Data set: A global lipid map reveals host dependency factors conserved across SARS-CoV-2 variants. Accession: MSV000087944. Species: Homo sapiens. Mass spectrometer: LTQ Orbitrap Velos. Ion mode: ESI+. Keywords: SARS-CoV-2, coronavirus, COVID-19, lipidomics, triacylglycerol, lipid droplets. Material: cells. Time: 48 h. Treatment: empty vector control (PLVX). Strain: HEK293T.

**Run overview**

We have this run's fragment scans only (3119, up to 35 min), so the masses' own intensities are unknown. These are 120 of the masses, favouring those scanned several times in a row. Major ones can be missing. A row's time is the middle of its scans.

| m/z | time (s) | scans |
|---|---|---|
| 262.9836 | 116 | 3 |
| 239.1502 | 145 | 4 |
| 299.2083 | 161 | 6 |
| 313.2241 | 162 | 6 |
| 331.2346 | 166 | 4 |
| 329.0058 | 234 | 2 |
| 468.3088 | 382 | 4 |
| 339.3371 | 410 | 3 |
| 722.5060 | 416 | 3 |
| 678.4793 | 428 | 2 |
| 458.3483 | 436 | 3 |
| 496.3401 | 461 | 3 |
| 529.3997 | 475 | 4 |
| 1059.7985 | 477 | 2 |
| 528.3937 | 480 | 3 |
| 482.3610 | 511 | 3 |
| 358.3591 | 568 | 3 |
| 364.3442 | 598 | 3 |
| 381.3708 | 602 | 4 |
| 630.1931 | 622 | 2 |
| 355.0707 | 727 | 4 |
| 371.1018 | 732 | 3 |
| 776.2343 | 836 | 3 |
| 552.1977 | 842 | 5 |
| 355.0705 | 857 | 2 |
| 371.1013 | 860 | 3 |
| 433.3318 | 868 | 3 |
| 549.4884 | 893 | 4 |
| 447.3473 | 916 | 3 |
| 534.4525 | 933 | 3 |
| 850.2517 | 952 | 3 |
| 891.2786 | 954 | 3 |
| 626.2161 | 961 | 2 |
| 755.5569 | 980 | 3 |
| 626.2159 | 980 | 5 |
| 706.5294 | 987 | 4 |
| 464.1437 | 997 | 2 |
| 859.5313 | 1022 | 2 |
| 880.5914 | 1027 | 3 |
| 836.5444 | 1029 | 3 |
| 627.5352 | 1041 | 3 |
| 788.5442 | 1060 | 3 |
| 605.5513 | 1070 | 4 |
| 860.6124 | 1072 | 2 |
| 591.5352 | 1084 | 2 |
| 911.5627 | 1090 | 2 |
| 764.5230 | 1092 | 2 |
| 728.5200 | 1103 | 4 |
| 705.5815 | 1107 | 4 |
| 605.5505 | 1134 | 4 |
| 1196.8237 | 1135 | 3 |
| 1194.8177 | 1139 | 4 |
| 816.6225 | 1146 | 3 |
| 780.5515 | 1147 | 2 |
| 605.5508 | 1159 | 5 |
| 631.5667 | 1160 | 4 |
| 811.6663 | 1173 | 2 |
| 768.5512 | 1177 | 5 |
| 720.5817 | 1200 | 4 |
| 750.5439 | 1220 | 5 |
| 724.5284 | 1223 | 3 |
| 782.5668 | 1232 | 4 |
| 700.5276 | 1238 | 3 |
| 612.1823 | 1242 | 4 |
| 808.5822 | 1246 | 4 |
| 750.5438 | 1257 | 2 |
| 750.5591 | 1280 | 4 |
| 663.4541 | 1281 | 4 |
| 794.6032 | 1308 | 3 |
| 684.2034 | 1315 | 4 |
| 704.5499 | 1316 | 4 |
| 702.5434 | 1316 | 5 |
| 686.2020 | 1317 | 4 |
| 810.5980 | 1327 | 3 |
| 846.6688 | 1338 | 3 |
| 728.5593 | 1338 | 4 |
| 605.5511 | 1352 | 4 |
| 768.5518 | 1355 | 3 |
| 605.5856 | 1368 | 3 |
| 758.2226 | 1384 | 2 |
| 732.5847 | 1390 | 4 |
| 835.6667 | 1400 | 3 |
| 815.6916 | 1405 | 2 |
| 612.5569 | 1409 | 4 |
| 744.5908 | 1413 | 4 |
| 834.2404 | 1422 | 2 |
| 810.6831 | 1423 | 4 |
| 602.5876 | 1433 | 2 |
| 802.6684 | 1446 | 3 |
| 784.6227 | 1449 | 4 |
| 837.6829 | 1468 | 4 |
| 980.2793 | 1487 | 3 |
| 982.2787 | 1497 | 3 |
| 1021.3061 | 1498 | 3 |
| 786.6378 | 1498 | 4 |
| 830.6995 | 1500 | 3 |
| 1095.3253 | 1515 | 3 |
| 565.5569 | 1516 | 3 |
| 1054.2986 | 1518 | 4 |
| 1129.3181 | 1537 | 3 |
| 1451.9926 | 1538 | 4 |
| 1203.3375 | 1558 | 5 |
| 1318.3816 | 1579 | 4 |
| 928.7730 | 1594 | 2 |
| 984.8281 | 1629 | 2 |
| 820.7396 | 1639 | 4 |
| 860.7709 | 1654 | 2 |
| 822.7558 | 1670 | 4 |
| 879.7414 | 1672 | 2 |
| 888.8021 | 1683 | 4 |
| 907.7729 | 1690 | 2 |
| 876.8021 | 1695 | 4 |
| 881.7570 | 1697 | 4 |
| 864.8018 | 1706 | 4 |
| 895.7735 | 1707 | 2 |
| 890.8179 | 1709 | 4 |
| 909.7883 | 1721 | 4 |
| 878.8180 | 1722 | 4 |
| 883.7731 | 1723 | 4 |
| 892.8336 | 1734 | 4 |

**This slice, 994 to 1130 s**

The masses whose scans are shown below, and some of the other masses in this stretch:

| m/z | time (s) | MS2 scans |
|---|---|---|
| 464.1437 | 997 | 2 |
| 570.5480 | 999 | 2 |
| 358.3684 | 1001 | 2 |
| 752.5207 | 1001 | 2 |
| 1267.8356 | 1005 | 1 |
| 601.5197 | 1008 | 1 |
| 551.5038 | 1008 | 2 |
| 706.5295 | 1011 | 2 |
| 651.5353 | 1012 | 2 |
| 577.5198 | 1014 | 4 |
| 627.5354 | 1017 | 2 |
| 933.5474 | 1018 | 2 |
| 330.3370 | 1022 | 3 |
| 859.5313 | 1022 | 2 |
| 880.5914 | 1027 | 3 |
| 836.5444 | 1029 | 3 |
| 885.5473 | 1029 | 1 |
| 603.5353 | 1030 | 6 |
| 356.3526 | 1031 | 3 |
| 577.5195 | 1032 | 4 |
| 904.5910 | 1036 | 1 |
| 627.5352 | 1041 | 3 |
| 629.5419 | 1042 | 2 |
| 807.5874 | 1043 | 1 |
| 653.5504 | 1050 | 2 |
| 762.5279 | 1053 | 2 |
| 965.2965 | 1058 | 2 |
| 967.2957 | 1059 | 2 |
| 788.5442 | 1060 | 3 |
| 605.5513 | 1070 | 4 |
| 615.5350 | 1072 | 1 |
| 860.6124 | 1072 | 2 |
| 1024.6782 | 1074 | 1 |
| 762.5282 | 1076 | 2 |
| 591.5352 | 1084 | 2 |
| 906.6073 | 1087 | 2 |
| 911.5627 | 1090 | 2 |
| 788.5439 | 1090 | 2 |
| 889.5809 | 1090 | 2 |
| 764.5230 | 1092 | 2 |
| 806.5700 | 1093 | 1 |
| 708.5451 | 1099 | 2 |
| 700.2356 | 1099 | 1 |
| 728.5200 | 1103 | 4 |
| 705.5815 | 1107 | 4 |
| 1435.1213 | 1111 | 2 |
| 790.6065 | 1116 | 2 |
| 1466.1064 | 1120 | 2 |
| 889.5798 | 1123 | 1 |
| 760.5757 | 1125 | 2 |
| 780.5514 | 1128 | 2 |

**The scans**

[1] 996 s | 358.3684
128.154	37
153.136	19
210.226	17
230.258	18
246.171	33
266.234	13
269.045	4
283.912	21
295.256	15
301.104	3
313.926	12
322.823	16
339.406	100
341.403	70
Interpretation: Ion formula probably C22H48NO2+. Some main peaks are unassigned, so the spectrum may be mixed.

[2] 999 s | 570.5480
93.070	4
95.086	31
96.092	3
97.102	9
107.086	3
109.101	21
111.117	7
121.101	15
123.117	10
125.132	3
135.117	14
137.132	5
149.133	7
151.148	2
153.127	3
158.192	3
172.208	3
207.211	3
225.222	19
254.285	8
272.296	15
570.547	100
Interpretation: Ion formula probably C35H72NO4+. This scan alone may not settle the call.
Annotated peaks:
- 93.070 = C7H9+
- 95.086 = C7H11+
- 97.102 = C7H13+
- 107.086 = C8H11+
- 109.101 = C8H13+
- 111.117 = C8H15+
- 121.101 = C9H13+
- 123.117 = C9H15+
- 125.132 = C9H17+
- 135.117 = C10H15+
- 137.132 = C10H17+
- 149.133 = C11H17+
- 151.148 = C11H19+
- 153.127 = C10H17O+
- 207.211 = C15H27+
- 225.222 = C15H29O+
- 254.285 = C17H36N+
- 570.547 = C35H72NO4+ (precursor)

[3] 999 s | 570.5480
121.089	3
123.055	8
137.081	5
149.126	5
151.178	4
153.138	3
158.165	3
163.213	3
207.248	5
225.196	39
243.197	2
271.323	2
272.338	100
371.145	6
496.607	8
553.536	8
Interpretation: Ion formula probably C35H72NO4+. This scan alone may not settle the call. Some main peaks are unassigned, so the spectrum may be mixed.

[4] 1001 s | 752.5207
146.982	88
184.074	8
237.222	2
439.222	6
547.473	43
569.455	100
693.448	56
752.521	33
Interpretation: Likely formula C40H76NO8P ([M+Na]+, ion C40H76NNaO8P+).
Annotated peaks:
- 146.982 = C2H5NaO4P+
- 439.222 = C21H37NaO6P+
- 547.473 = C35H63O4+
- 693.448 = C37H67NaO8P+ loss of C3H9N
- 752.521 = C40H76NNaO8P+ (precursor)

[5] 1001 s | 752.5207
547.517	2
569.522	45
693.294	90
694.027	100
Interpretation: Ion formula probably C40H76NNaO8P+. Some main peaks are unassigned, so the spectrum may be mixed.

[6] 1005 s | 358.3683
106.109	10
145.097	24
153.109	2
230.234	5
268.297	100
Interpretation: Ion formula probably C22H48NO2+.

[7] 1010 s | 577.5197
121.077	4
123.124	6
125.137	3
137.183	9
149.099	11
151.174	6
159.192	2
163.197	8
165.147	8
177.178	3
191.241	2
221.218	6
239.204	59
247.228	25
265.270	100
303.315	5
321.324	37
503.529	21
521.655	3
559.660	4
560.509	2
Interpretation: Composition C37H69O4+; not identified further. This scan alone may not settle the call. Some main peaks are unassigned, so the spectrum may be mixed.

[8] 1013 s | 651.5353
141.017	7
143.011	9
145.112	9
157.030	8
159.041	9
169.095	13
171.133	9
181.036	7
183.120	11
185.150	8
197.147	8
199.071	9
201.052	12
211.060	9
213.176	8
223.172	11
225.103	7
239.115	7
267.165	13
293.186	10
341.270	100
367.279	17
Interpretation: Ion formula probably C43H71O4+. This scan alone may not settle the call.
Annotated peaks:
- 341.270 = C20H37O4+

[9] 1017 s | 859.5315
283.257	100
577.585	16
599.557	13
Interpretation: Composition C43H81NaO13P+; not identified further. This scan alone may not settle the call.

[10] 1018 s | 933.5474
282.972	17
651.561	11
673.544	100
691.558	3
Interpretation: Lipid PI 40:6 (C49H83O13P, [M+Na]+); chains and positions are not fixed. This scan alone may not settle the call.

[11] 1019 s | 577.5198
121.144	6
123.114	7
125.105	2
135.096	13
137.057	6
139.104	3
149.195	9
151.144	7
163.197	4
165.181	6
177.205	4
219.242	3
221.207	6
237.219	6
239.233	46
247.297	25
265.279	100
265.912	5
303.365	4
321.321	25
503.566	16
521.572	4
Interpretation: Composition C37H69O4+; not identified further. This scan alone may not settle the call. Some main peaks are unassigned, so the spectrum may be mixed.

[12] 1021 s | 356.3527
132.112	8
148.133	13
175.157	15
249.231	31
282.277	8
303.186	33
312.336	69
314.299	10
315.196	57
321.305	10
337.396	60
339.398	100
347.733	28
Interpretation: Composition C22H46NO2+; not identified further. Some main peaks are unassigned, so the spectrum may be mixed.

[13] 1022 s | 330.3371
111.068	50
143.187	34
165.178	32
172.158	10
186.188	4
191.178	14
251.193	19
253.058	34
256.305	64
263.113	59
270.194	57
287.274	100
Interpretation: Ion formula probably C20H44NO2+. Some main peaks are unassigned, so the spectrum may be mixed.

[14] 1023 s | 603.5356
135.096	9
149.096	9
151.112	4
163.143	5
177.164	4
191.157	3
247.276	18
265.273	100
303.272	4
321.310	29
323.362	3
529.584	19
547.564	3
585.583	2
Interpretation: Composition C39H71O4+; not identified further. This scan alone may not settle the call. Some main peaks are unassigned, so the spectrum may be mixed.

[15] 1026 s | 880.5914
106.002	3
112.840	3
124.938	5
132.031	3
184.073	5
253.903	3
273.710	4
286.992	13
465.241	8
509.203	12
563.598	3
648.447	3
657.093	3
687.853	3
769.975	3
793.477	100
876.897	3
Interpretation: Ion formula probably C45H87NO13P+. This scan alone may not settle the call.

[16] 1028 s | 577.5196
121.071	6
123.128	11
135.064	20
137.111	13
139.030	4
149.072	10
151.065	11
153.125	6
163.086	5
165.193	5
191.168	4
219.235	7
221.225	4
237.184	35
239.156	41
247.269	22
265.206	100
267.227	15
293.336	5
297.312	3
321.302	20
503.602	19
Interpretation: Ion formula probably C37H69O4+. This scan alone may not settle the call. Some main peaks are unassigned, so the spectrum may be mixed.

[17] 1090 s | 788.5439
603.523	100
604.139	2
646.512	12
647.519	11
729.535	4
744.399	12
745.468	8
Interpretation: Likely formula C42H78NO10P ([M+H]+, ion C42H79NO10P+). This scan alone may not settle the call.
Annotated peaks:
- 603.523 = C38H69NO4+•
- 647.519 = C40H72O4P+

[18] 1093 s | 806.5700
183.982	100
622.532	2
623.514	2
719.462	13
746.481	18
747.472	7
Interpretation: Ion formula probably C46H81NO8P+. This scan alone may not settle the call. Some main peaks are unassigned, so the spectrum may be mixed.

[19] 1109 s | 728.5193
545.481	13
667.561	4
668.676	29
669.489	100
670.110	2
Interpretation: Composition C38H76NNaO8P+; not identified further. This scan alone may not settle the call.

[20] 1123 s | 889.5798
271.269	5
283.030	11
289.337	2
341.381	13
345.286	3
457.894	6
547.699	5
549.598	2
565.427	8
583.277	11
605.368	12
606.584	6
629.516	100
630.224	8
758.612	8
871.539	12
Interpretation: A weak lead: PI 38:3, C47H85O13P, [M+H]+. This scan alone may not settle the call.
Annotated peaks:
- 605.368 = C27H58O12P+
- 629.516 = C40H69O5+

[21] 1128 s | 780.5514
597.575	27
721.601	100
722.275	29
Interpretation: Composition C42H80NNaO8P+; not identified further. This scan alone may not settle the call. Some main peaks are unassigned, so the spectrum may be mixed.

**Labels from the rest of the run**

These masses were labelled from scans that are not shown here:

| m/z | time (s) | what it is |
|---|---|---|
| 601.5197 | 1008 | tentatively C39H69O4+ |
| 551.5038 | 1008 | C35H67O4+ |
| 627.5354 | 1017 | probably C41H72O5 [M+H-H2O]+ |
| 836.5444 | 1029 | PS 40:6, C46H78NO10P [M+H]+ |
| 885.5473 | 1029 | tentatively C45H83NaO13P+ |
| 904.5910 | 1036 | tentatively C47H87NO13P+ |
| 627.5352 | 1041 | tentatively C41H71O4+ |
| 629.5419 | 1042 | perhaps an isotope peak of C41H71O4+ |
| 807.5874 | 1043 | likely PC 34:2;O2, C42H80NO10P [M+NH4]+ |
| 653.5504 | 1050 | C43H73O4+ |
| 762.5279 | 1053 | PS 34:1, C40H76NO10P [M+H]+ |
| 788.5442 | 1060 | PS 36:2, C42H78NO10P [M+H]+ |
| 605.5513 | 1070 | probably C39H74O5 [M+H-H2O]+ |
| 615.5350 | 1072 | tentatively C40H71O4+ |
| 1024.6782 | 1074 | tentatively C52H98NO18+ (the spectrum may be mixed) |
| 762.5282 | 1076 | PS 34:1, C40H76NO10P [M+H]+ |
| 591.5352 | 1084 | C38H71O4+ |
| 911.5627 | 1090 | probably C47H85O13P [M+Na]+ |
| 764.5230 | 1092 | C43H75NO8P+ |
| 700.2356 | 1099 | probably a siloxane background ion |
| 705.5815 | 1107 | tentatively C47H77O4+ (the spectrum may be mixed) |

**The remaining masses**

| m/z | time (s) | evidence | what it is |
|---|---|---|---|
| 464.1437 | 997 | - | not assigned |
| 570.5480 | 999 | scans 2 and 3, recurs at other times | tentatively C35H72NO4+ (perhaps background, or a peak's tail) |
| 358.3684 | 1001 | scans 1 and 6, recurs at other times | tentatively C22H48NO2+ (the spectrum may be mixed) (perhaps background, or a peak's tail) |
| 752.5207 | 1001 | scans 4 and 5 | probably C40H76NO8P [M+Na]+ |
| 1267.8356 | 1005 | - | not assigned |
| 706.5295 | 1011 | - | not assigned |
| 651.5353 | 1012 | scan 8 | tentatively C43H71O4+ |
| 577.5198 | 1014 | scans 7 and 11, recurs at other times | probably C37H69O4+ (the spectrum may be mixed) (perhaps background, or a peak's tail) |
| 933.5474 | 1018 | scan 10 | likely PI 40:6, C49H83O13P [M+Na]+ |
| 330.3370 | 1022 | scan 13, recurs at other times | tentatively C20H44NO2+ (the spectrum may be mixed) (perhaps background, or a peak's tail) |
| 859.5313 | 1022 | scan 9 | probably C43H81NaO13P+ |
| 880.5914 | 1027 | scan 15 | tentatively C45H87NO13P+ |
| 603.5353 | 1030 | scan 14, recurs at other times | probably C39H71O4+ (the spectrum may be mixed) (perhaps background, or a peak's tail) |
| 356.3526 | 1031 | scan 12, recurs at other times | probably C22H46NO2+ (the spectrum may be mixed) (perhaps background, or a peak's tail) |
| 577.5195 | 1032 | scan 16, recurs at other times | tentatively C37H69O4+ (the spectrum may be mixed) (perhaps background, or a peak's tail) |
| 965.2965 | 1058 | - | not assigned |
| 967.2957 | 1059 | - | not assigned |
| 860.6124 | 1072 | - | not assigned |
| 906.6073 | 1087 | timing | probably [M+NH4]+ of the molecule that gives 911.5627 (C47H85O13P) |
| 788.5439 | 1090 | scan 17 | probably C42H78NO10P [M+H]+ |
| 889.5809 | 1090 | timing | probably [M+H]+ of the molecule that gives 911.5627 (C47H85O13P) |
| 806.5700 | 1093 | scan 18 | tentatively C46H81NO8P+ (the spectrum may be mixed) |
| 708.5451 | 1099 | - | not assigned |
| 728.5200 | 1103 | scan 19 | probably C38H76NNaO8P+ |
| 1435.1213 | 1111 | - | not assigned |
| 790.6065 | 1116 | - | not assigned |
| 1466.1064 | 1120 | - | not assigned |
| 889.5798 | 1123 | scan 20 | tentatively PI 38:3, C47H85O13P [M+H]+ |
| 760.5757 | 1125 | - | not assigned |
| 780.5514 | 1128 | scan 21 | probably C42H80NNaO8P+ (the spectrum may be mixed) |

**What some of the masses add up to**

- At 1090 s, 3 masses probably come from one molecule, C47H85O13P: 911.5627 [M+Na]+, 889.5809 [M+H]+ and 906.6073 [M+NH4]+.